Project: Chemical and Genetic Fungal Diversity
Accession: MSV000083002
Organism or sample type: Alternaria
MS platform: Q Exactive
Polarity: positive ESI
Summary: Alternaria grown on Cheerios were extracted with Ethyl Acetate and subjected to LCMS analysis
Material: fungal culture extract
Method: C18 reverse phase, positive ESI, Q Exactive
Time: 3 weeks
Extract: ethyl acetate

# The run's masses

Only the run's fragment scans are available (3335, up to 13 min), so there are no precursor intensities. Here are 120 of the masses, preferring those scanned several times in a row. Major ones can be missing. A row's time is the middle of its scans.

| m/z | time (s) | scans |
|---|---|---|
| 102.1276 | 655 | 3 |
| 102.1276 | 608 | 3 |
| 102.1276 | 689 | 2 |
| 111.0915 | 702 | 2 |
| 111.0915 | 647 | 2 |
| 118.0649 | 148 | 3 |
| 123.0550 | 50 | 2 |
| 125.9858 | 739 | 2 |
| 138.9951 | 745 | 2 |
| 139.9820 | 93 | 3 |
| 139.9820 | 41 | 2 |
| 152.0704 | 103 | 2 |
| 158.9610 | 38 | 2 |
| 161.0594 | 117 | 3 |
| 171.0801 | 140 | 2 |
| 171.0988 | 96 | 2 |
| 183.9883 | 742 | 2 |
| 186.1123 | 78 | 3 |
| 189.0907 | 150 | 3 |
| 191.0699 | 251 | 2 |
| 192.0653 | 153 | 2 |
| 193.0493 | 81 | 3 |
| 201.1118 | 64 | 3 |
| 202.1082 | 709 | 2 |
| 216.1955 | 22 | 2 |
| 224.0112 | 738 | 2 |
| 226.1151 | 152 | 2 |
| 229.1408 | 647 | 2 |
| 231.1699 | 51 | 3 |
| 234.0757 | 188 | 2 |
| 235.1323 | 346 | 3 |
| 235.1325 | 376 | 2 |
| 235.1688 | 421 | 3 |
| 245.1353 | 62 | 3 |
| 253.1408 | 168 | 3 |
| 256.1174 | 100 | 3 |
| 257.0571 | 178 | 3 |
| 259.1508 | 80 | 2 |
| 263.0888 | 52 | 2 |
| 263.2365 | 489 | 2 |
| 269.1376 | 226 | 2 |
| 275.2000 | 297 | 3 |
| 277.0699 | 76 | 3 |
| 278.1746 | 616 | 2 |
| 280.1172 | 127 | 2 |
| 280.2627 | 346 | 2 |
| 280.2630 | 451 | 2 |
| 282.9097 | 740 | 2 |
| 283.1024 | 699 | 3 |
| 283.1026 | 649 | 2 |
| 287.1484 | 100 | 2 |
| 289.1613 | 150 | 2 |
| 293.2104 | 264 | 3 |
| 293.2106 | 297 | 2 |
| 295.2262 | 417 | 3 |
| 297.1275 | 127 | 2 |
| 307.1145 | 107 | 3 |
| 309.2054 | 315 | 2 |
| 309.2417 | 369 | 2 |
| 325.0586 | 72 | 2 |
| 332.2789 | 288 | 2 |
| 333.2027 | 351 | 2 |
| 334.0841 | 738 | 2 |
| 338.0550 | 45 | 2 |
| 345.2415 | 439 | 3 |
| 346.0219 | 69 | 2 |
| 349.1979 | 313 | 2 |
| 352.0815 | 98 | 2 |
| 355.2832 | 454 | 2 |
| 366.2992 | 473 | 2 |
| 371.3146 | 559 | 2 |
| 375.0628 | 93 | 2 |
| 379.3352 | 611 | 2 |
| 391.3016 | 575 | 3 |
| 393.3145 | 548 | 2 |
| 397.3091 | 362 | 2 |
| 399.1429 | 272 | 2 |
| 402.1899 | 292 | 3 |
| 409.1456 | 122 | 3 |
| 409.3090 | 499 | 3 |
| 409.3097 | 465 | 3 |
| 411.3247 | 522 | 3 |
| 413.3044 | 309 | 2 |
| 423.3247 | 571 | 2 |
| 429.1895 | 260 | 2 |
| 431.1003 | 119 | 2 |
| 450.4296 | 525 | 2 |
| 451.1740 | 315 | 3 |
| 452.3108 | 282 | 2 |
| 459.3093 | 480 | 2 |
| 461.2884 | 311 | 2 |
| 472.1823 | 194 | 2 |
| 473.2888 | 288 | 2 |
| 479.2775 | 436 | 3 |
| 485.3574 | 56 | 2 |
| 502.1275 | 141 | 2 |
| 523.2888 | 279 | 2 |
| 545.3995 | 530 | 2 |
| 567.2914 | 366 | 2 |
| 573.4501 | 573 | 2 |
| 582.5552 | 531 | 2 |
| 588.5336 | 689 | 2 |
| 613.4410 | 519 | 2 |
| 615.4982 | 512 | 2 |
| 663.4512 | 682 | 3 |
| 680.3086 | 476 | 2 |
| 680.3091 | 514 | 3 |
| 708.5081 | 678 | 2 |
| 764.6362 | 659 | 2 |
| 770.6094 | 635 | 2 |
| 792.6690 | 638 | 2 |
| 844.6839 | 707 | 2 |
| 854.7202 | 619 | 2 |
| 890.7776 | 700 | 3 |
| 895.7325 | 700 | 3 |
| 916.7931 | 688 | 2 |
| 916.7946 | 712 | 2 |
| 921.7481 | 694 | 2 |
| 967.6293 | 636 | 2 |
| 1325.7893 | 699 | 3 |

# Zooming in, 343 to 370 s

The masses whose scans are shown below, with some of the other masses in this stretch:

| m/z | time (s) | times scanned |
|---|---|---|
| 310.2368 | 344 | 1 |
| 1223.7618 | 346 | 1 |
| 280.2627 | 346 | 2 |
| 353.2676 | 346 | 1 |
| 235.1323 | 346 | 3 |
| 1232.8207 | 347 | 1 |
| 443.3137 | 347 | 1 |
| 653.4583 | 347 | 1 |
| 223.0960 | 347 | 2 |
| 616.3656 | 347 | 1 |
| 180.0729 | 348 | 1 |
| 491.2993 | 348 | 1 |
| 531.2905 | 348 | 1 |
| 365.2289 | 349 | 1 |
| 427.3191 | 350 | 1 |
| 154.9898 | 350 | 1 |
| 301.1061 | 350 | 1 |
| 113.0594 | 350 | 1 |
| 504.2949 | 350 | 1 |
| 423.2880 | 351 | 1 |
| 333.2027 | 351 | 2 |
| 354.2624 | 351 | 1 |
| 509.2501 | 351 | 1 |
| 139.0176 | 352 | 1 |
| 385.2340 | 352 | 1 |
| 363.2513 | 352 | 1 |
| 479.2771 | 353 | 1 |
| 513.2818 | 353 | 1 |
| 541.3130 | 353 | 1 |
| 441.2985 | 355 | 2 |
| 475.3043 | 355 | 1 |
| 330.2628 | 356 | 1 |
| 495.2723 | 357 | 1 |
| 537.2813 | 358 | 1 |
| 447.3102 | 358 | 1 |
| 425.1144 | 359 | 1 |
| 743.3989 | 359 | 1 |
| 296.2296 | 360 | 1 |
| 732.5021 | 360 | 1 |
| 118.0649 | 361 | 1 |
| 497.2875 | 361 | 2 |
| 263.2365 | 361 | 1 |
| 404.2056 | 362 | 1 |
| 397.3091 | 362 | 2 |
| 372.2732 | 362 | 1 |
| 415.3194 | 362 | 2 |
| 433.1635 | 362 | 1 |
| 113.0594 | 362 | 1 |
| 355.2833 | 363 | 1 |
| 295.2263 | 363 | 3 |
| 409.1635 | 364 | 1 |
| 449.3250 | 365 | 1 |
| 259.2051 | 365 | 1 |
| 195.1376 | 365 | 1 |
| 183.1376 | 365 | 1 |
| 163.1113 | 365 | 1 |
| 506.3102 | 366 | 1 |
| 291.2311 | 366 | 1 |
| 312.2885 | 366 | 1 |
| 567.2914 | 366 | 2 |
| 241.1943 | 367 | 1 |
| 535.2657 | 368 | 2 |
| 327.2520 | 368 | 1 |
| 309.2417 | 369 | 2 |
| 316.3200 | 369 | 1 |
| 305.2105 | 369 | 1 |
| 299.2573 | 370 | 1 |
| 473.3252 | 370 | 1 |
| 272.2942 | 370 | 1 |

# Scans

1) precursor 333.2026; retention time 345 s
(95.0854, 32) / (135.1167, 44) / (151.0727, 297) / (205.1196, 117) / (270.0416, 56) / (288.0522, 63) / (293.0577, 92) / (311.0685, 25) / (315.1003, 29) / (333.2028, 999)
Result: Best ion formula, uncertain: C18H30NaO4+. (p = 0.57).
Peaks: 333.2028 C18H30NaO4+ precursor | 205.1196 C11H18NaO2+ (C7H12O2 lost) | 151.0727 C7H12NaO2+ (C11H18O2 lost) | 135.1167 C10H15+ (C8H15NaO4 lost) | 95.0854 C7H11+

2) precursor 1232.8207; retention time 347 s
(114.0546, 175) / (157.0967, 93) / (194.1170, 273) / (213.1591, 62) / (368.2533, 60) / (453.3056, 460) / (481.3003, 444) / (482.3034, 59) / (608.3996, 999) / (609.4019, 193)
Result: C62H110N11O14+; most likely C31H53N5O7 as [2M+NH4]+. No structure assigned. (p = 0.92). Likely class: Peptidomimetics. This ion alone may not settle the call.
Peaks: 368.2533 C19H34N3O4+ | 213.1591 C11H21N2O2+ | 194.1170 C11H16NO2+ | 157.0967 C7H13N2O2+ | 114.0546 C5H8NO2+

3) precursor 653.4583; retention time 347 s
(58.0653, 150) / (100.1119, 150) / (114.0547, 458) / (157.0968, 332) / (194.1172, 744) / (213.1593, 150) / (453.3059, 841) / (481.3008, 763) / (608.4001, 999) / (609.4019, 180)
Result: Best ion formula, uncertain: C33H61N6O7+. (p = 0.55).
Peaks: 608.4001 C31H54N5O7+ (C2H7N lost) | 481.3008 C24H41N4O6+ (C9H20N2O lost) | 453.3059 C23H41N4O5+ | 213.1593 C11H21N2O2+ | 194.1172 C11H16NO2+ | 157.0968 C7H13N2O2+ | 114.0547 C5H8NO2+ | 100.1119 C6H14N+ | 58.0653 C3H8N+

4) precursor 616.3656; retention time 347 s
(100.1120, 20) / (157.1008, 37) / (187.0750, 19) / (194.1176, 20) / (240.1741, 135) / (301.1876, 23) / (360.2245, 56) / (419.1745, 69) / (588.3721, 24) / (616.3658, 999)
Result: Best ion formula, uncertain: C30H51N5NaO7+. (p = 0.74). Likely class: Peptidomimetics. This scan alone may not settle the call.
Peaks: 616.3658 C30H51N5NaO7+ precursor | 588.3721 C29H51N5NaO6+ (CO lost) | 301.1876 C16H26N2NaO2+ | 240.1741 C17H22N+ | 194.1176 C11H16NO2+ | 187.0750 C12H11O2+ | 157.1008 C12H13+ | 100.1120 C6H14N+

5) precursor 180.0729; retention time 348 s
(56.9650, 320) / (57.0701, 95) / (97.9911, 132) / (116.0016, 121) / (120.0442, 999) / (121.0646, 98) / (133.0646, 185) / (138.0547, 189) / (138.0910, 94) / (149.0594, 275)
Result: Best ion formula, uncertain: C10H11O3+. The selected precursor is its M+1 isotope peak.

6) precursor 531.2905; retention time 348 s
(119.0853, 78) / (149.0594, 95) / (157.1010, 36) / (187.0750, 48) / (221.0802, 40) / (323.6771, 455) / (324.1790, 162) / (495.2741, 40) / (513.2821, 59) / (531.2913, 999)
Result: Low-mass fragments fit 157.1010 C12H13+, 119.0853 C9H11+. Formula: undetermined. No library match.

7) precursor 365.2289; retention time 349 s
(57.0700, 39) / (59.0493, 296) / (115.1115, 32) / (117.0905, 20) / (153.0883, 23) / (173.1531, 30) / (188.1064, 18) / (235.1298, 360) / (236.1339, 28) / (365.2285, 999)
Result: Low-mass fragments fit 173.1531 C10H21O2+, 117.0905 C6H13O2+, 115.1115 C7H15O+, 59.0493 C3H7O+, 57.0700 C4H9+. Formula: undetermined. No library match.

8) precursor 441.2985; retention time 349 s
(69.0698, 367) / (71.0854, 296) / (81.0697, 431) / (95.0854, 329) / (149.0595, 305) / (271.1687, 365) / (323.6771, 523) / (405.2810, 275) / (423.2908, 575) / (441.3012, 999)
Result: Low-mass fragments fit 95.0854 C7H11+, 81.0697 C6H9+, 71.0854 C5H11+, 69.0698 C5H9+. Formula: undetermined. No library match.

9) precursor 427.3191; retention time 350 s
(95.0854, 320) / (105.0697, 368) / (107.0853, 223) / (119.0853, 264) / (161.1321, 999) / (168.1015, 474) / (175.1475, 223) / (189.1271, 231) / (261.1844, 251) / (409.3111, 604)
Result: C28H43O3+; most likely C28H42O3 as [M+H]+. No structure assigned. (p = 0.83).
Peaks: 261.1844 C17H25O2+ (C11H18O lost) | 189.1271 C13H17O+ | 175.1475 C13H19+ | 161.1321 C12H17+ | 119.0853 C9H11+ | 107.0853 C8H11+ | 105.0697 C8H9+ | 95.0854 C7H11+

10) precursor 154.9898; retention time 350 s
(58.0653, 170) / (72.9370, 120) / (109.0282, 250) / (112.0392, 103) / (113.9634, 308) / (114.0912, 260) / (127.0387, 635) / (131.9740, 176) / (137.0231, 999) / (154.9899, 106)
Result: Likely iron adduct ion: FeC4H7N2O+. This scan alone may not settle the call. (p = 0.91)

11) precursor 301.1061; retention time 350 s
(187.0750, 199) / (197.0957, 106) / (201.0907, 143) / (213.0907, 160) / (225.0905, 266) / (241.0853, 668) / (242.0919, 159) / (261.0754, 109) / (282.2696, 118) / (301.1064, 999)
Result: Ion formula C17H17O5+; adduct and structure open. (p = 0.99).
Peaks: 301.1064 C17H17O5+ precursor | 261.0754 C14H13O5+ (C3H4 lost) | 241.0853 C15H13O3+ (C2H4O2 lost) | 225.0905 C15H13O2+ (C2H4O3 lost) | 213.0907 C14H13O2+ (C3H4O3 lost) | 201.0907 C13H13O2+ (C4H4O3 lost) | 197.0957 C14H13O+ (C3H4O4 lost) | 187.0750 C12H11O2+ (C5H6O3 lost)

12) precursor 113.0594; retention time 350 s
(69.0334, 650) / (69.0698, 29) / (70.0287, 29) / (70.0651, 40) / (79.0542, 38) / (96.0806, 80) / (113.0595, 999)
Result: [M+H-H2O]+ of C6H10O3; best candidate, uncertain: (Hydroxyethyl)methacrylate, C=C(C)C(=O)OCCO. (p = 0.67).
Chance of each structure for C6H10O3 [M+H-H2O]+: (Hydroxyethyl)methacrylate, C=C(C)C(=O)OCCO: 67% | something else: 33%
Peaks: 113.0595 C6H9O2+ precursor | 69.0698 C5H9+ (CO2 lost) | 69.0334 C4H5O+ (C2H4O lost)

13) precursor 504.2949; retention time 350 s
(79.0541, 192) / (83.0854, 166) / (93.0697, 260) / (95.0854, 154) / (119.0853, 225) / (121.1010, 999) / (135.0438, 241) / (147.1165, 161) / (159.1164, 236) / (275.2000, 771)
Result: Best ion formula, uncertain: C28H42NO7+. (p = 0.63).
Peaks: 275.2000 C18H27O2+ | 159.1164 C12H15+ | 147.1165 C11H15+ | 135.0438 C8H7O2+ | 121.1010 C9H13+ | 119.0853 C9H11+ | 95.0854 C7H11+ | 93.0697 C7H9+ | 83.0854 C6H11+ | 79.0541 C6H7+

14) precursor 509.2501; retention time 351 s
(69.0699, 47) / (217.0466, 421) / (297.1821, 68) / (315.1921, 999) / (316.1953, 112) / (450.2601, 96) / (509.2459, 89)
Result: C28H38NaO7+; most likely C28H38O7 as [M+Na]+. No structure assigned. (p = 0.77).
Peaks: 509.2459 C28H38NaO7+ precursor | 315.1921 C18H28NaO3+ (C10H10O4 lost) | 297.1821 C18H26NaO2+ | 217.0466 C10H10NaO4+ | 69.0699 C5H9+

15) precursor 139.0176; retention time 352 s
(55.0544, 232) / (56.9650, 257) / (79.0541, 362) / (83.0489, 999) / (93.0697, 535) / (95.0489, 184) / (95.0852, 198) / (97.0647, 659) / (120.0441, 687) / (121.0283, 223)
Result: Low-mass fragments fit 55.0544 C4H7+. Formula: undetermined. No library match.

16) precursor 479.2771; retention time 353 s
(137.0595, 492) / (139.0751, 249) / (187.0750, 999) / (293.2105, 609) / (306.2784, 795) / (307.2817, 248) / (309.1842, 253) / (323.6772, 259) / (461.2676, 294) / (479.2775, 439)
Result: Best ion formula, uncertain: C28H40NaO5+. This ion alone may not settle the call. (p = 0.75).
Peaks: 479.2775 C28H40NaO5+ precursor | 309.1842 C21H25O2+ (C7H15NaO3 lost) | 293.2105 C18H29O3+ (C10H11NaO2 lost) | 187.0750 C12H11O2+ | 139.0751 C8H11O2+ | 137.0595 C8H9O2+

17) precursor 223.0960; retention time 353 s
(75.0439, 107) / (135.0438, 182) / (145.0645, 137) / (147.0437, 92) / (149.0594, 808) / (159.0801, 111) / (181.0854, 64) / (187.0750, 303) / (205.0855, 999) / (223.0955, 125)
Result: C12H15O4+; most likely C12H14O4 as [M+H]+. No structure assigned. This scan alone may not settle the call. (p = 0.92).
Peaks: 223.0955 C12H15O4+ precursor | 205.0855 C12H13O3+ (H2O lost) | 187.0750 C12H11O2+ (2 H2O lost) | 181.0854 C10H13O3+ (C2H2O lost) | 159.0801 C11H11O+ (CH2O2 + H2O lost) | 149.0594 C9H9O2+ (C3H6O2 lost) | 147.0437 C9H7O2+ (C3H8O2 lost) | 145.0645 C10H9O+ (C2H6O3 lost) | 135.0438 C8H7O2+ (C4H8O2 lost) | 75.0439 C3H7O2+ (C9H8O2 lost)

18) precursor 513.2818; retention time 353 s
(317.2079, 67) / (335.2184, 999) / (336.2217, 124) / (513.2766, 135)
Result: Best ion formula, uncertain: C30H41O7+. This scan alone may not settle the call.

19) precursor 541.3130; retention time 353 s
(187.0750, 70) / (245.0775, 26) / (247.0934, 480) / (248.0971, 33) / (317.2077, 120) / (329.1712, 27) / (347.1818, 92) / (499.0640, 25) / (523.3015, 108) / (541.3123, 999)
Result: Best ion formula, uncertain: C30H46NaO7+. (p = 0.51).
Peaks: 541.3123 C30H46NaO7+ precursor | 523.3015 C30H44NaO6+ (H2O lost) | 347.1818 C18H28NaO5+ (C12H18O2 lost) | 329.1712 C18H26NaO4+ | 317.2077 C18H30NaO3+ | 247.0934 C12H16NaO4+ | 245.0775 C12H14NaO4+ | 187.0750 C12H11O2+

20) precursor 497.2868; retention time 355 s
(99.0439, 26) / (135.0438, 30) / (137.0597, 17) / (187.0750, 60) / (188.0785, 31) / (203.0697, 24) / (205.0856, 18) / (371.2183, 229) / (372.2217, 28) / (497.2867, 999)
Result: Best ion formula, uncertain: C28H42NaO6+. (p = 0.59).
Peaks: 497.2867 C28H42NaO6+ precursor | 371.2183 C21H32NaO4+ (C7H10O2 lost) | 205.0856 C12H13O3+ | 203.0697 C12H11O3+ | 187.0750 C12H11O2+ | 137.0597 C8H9O2+ | 135.0438 C8H7O2+ | 99.0439 C5H7O2+

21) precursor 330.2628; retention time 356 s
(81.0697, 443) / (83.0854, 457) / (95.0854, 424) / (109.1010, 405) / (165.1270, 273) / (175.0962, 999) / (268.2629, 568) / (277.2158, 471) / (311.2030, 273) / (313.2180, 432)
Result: Ion formula C18H36NO4+; adduct and structure open. (p = 1.00).
Peaks: 277.2158 C18H29O2+ (2 H2O + NH3 lost) | 268.2629 C17H34NO+ (CH2O3 lost) | 175.0962 C8H15O4+ (C10H21N lost) | 165.1270 C11H17O+ | 109.1010 C8H13+ | 95.0854 C7H11+ | 83.0854 C6H11+ | 81.0697 C6H9+

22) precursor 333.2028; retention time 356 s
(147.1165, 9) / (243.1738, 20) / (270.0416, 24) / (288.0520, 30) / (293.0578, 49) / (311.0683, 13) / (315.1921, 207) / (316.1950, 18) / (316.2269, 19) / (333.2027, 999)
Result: C18H30NaO4+; most likely C18H30O4 as [M+Na]+. No structure assigned. (p = 0.87).
Peaks: 333.2027 C18H30NaO4+ precursor | 315.1921 C18H28NaO3+ (H2O lost) | 243.1738 C17H23O+ | 147.1165 C11H15+ (C7H15NaO4 lost)

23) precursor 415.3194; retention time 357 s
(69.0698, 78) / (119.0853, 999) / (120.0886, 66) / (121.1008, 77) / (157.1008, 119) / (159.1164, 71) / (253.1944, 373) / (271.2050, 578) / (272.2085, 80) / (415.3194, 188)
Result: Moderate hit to diosgenin, CC1CCC2(OC1)OC1CC3C4CC=C5CC(O)CCC5(C)C4CCC3(C)C1C2C; C27H42O3 as [M+H]+. The formula is firmer than the structure. Belongs to Lipids and lipid-like molecules / Prenol lipids.
Peaks: 415.3194 C27H43O3+ precursor | 271.2050 C19H27O+ (C8H16O2 lost) | 253.1944 C19H25+ (C8H18O3 lost) | 159.1164 C12H15+ | 157.1008 C12H13+ | 121.1008 C9H13+ | 119.0853 C9H11+

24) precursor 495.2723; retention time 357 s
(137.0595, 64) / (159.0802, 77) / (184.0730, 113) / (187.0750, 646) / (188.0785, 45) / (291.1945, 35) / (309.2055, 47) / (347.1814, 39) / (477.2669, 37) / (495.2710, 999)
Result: Best ion formula, uncertain: C28H40NaO6+. This ion alone may not settle the call. (p = 0.79).
Peaks: 495.2710 C28H40NaO6+ precursor | 347.1814 C18H28NaO5+ (C10H12O lost) | 309.2055 C18H29O4+ (C10H11NaO2 lost) | 291.1945 C18H27O3+ | 187.0750 C12H11O2+ | 159.0802 C11H11O+ | 137.0595 C8H9O2+

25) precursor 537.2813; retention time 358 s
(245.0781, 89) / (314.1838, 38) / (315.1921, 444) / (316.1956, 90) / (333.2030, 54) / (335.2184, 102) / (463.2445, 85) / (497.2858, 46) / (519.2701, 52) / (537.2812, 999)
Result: Best ion formula, uncertain: C30H42NaO7+. (p = 0.63).
Chance of each structure for C30H42O7 [M+Na]+: Cucurbitacin I, CC(C)(O)C=CC(=O)C(C)(O)C1C(O)CC2(C)C3CC=C4C(C=C(O)C(=O)C4(C)C)C3(C)C(=O)CC12C: 12% | something else: 88%
Peaks: 537.2812 C30H42NaO7+ precursor | 519.2701 C30H40NaO6+ (H2O lost) | 463.2445 C27H36NaO5+ (C3H6O2 lost) | 335.2184 C18H32NaO4+ | 333.2030 C18H30NaO4+ | 315.1921 C18H28NaO3+ | 245.0781 C12H14NaO4+

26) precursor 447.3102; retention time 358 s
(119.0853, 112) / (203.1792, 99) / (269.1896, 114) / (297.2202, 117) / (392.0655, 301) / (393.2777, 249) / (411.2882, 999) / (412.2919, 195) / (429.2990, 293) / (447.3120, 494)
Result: Ion formula C27H43O5+; adduct and structure open. (p = 1.00).
Peaks: 447.3120 C27H43O5+ precursor | 429.2990 C27H41O4+ (H2O lost) | 411.2882 C27H39O3+ (2 H2O lost) | 393.2777 C27H37O2+ (3 H2O lost) | 297.2202 C21H29O+ (C6H14O4 lost) | 269.1896 C19H25O+ (C8H18O4 lost) | 203.1792 C15H23+ | 119.0853 C9H11+

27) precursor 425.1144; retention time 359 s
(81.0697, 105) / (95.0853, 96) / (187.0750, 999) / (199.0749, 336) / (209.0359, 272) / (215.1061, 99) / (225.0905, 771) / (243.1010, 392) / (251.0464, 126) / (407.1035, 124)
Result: Best ion formula, uncertain: C24H22ClO5+. (p = 0.57).
Peaks: 407.1035 C24H20ClO4+ (H2O lost) | 251.0464 C13H12ClO3+ (C11H10O2 lost) | 243.1010 C15H15O3+ (C9H7ClO2 lost) | 225.0905 C15H13O2+ | 215.1061 C14H15O2+ | 209.0359 C11H10ClO2+ | 199.0749 C13H11O2+ | 187.0750 C12H11O2+ | 95.0853 C7H11+ | 81.0697 C6H9+

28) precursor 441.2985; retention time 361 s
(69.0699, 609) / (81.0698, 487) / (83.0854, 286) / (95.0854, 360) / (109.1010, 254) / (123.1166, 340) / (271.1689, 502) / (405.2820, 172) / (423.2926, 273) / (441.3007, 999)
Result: Ion formula C28H41O4+; adduct and structure open. (p = 0.93).
Peaks: 441.3007 C28H41O4+ precursor | 271.1689 C18H23O2+ (C10H18O2 lost) | 123.1166 C9H15+ | 109.1010 C8H13+ | 95.0854 C7H11+ | 83.0854 C6H11+ | 81.0698 C6H9+ | 69.0699 C5H9+

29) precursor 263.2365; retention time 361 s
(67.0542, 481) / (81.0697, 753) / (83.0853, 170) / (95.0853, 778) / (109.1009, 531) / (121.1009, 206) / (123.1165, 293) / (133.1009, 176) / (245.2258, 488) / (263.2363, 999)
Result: Ion formula C18H31O+; adduct and structure open. (p = 1.00). Likely class: Fatty Acyls.
Peaks: 263.2363 C18H31O+ precursor | 245.2258 C18H29+ (H2O lost) | 133.1009 C10H13+ (C8H18O lost) | 123.1165 C9H15+ (C9H16O lost) | 121.1009 C9H13+ (C9H18O lost) | 109.1009 C8H13+ (C10H18O lost) | 95.0853 C7H11+ (C11H20O lost) | 83.0853 C6H11+ (C12H20O lost) | 81.0697 C6H9+ (C12H22O lost) | 67.0542 C5H7+ (C13H24O lost)

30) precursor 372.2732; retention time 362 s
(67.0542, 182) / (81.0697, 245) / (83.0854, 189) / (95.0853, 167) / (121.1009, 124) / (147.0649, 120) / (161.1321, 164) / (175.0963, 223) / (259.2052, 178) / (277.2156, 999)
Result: C20H38NO5+; most likely C20H34O5 as [M+NH4]+. No structure assigned. (p = 0.95).
Peaks: 277.2156 C18H29O2+ | 259.2052 C18H27O+ | 175.0963 C8H15O4+ (C12H23NO lost) | 161.1321 C12H17+ | 147.0649 C6H11O4+ | 121.1009 C9H13+ | 95.0853 C7H11+ | 83.0854 C6H11+ | 81.0697 C6H9+ | 67.0542 C5H7+

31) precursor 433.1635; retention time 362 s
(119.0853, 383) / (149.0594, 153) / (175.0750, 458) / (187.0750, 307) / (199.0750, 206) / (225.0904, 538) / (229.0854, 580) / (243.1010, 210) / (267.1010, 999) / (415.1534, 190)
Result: Ion formula C26H25O6+; adduct and structure open. (p = 0.96).
Peaks: 415.1534 C26H23O5+ (H2O lost) | 267.1010 C17H15O3+ (C9H10O3 lost) | 243.1010 C15H15O3+ (C11H10O3 lost) | 229.0854 C14H13O3+ | 225.0904 C15H13O2+ | 199.0750 C13H11O2+ | 187.0750 C12H11O2+ | 175.0750 C11H11O2+ | 149.0594 C9H9O2+ | 119.0853 C9H11+

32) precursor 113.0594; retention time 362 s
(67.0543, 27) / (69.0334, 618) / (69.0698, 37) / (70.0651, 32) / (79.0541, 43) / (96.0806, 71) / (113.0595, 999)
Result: [M+H-H2O]+ of C6H10O3; best candidate, uncertain: (Hydroxyethyl)methacrylate, C=C(C)C(=O)OCCO. (p = 0.67).
Chance of each structure for C6H10O3 [M+H-H2O]+: (Hydroxyethyl)methacrylate, C=C(C)C(=O)OCCO: 67% | something else: 33%
Peaks: 113.0595 C6H9O2+ precursor | 69.0698 C5H9+ (CO2 lost) | 69.0334 C4H5O+ (C2H4O lost) | 67.0543 C5H7+ (CH2O2 lost)

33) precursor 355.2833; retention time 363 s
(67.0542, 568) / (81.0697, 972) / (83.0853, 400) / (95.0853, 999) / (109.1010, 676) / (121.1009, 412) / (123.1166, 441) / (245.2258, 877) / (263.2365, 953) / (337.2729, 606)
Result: Ion formula C21H39O4+; adduct and structure open. (p = 1.00).
Peaks: 337.2729 C21H37O3+ (H2O lost) | 263.2365 C18H31O+ (C3H8O3 lost) | 245.2258 C18H29+ | 123.1166 C9H15+ | 121.1009 C9H13+ | 109.1010 C8H13+ | 95.0853 C7H11+ | 83.0853 C6H11+ | 81.0697 C6H9+ | 67.0542 C5H7+

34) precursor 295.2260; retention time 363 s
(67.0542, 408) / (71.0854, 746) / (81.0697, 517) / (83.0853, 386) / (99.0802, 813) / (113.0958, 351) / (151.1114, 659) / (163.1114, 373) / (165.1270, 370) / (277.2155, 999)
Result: Ion formula C18H31O3+; adduct and structure open. (p = 1.00).
Peaks: 277.2155 C18H29O2+ (H2O lost) | 165.1270 C11H17O+ (C7H14O2 lost) | 163.1114 C11H15O+ (C7H16O2 lost) | 151.1114 C10H15O+ (C8H16O2 lost) | 113.0958 C7H13O+ (C11H18O2 lost) | 99.0802 C6H11O+ (C12H20O2 lost) | 83.0853 C6H11+ | 81.0697 C6H9+ | 71.0854 C5H11+ | 67.0542 C5H7+

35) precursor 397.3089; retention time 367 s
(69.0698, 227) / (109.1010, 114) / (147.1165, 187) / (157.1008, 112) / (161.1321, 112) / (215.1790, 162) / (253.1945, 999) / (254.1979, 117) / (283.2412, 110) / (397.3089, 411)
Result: Ion formula C27H41O2+; adduct and structure open. (p = 1.00).
Peaks: 397.3089 C27H41O2+ precursor | 283.2412 C21H31+ (C6H10O2 lost) | 253.1945 C19H25+ (C8H16O2 lost) | 215.1790 C16H23+ (C11H18O2 lost) | 161.1321 C12H17+ | 157.1008 C12H13+ | 147.1165 C11H15+ | 109.1010 C8H13+ | 69.0698 C5H9+

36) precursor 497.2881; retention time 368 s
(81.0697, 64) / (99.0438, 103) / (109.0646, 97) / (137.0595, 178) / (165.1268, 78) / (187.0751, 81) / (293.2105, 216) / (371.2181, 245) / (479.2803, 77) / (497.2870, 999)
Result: Best ion formula, uncertain: C30H41O6+. This spectrum alone may not be enough to confirm it. (p = 0.65).
Chance of each structure: Cucurbitacin I, CC(C)(O)C=CC(=O)C(C)(O)C1C(O)CC2(C)C3CC=C4C(C=C(O)C(=O)C4(C)C)C3(C)C(=O)CC12C as [M+H-H2O]+: 17% | 25-deacetylcucurbitacin A, CC(C)(O)C=CC(=O)C(C)(O)C1C(O)CC2(C)C3CC=C4C(CC(O)C(=O)C4(C)C)C3(CO)C(=O)CC12C as [M+H-2H2O]+: 4% | something else: 79%
Peaks: 497.2870 C30H41O6+ precursor | 293.2105 C18H29O3+ | 187.0751 C12H11O2+ | 165.1268 C11H17O+ | 137.0595 C8H9O2+ | 109.0646 C7H9O+ | 99.0438 C5H7O2+ | 81.0697 C6H9+

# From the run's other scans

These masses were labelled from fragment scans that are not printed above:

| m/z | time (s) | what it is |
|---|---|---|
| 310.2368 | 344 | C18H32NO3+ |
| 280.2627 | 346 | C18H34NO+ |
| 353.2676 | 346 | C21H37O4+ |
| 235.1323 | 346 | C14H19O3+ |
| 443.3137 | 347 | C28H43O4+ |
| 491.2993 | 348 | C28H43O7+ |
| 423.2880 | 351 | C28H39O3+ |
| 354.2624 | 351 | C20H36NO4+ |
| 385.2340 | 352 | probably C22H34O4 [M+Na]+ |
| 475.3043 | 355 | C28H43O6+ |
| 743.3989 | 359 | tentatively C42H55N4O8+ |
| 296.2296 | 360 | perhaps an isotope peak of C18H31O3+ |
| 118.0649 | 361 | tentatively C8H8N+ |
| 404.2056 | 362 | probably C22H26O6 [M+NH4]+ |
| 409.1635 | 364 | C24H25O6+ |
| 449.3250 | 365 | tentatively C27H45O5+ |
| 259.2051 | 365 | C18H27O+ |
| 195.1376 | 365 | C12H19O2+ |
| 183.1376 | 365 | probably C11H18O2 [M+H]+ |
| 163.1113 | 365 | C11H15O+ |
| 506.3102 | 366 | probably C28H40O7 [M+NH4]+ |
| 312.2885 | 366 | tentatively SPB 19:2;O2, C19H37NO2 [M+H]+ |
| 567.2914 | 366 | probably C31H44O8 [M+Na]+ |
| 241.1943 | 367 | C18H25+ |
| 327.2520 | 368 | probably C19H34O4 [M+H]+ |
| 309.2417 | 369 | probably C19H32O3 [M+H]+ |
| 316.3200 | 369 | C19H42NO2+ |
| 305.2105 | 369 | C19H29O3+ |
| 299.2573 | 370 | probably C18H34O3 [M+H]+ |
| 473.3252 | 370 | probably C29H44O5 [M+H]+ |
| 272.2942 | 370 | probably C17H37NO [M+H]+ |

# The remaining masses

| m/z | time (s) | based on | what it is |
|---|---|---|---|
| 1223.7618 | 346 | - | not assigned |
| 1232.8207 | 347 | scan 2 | probably C31H53N5O7 [2M+NH4]+ |
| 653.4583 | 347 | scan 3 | tentatively C33H61N6O7+ |
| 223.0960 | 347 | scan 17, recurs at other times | probably C12H14O4 [M+H]+ (perhaps background, or a peak's tail) |
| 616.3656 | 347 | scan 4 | tentatively C30H51N5NaO7+ |
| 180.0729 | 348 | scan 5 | perhaps an isotope peak of C10H11O3+ |
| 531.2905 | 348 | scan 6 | not assigned |
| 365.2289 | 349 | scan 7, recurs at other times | not assigned (perhaps background, or a peak's tail) |
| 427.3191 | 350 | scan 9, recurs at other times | probably C28H42O3 [M+H]+ (perhaps background, or a peak's tail) |
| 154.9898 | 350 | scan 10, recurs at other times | probably an iron adduct ion (perhaps background, or a peak's tail) |
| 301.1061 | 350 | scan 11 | C17H17O5+ |
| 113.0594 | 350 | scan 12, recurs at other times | tentatively (Hydroxyethyl)methacrylate, C6H10O3 [M+H-H2O]+, usually a lab contaminant (perhaps background, or a peak's tail) |
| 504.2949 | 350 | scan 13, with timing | probably [M+NH4]+ of the molecule that gives 509.2501 (C28H38O7) |
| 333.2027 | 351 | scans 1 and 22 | probably C18H30O4 [M+Na]+ |
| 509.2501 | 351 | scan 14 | probably C28H38O7 [M+Na]+ |
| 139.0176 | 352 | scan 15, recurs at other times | not assigned (perhaps background, or a peak's tail) |
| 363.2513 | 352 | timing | probably [M+H]+ of the molecule that gives 385.2340 (C22H34O4) |
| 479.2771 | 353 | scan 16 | tentatively C28H40NaO5+ |
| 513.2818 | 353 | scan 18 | tentatively C30H41O7+ |
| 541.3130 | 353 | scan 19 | tentatively C30H46NaO7+ |
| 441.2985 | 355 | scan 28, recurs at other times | C28H41O4+ (perhaps background, or a peak's tail) |
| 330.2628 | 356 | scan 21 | C18H36NO4+ |
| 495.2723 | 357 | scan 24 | tentatively C28H40NaO6+ |
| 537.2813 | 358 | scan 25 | tentatively C30H42NaO7+ |
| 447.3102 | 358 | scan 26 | C27H43O5+ |
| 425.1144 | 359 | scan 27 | tentatively C24H22ClO5+ |
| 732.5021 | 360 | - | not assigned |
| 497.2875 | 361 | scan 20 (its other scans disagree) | tentatively C28H42NaO6+ |
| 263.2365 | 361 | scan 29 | C18H31O+ |
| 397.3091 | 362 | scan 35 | C27H41O2+ |
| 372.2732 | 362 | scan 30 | probably C20H34O5 [M+NH4]+ |
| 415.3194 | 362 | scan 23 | tentatively diosgenin or an isomer, C27H42O3 [M+H]+ |
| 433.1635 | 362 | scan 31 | C26H25O6+ |
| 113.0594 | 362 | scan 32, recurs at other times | tentatively (Hydroxyethyl)methacrylate, C6H10O3 [M+H-H2O]+, usually a lab contaminant (perhaps background, or a peak's tail) |
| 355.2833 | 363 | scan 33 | C21H39O4+ |
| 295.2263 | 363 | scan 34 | C18H31O3+ |
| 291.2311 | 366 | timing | probably [M+H-2H2O]+ of the molecule that gives 327.2520 (C19H34O4) |
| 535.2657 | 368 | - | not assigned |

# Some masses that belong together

- At 351 s, 2 masses probably come from one molecule, C28H38O7: 509.2501 [M+Na]+ and 504.2949 [M+NH4]+.
- At 352 s, 2 masses probably come from one molecule, C22H34O4: 385.2340 [M+Na]+ and 363.2513 [M+H]+.
- At 368 s, 2 masses probably come from one molecule, C19H34O4: 327.2520 [M+H]+ and 291.2311 [M+H-2H2O]+.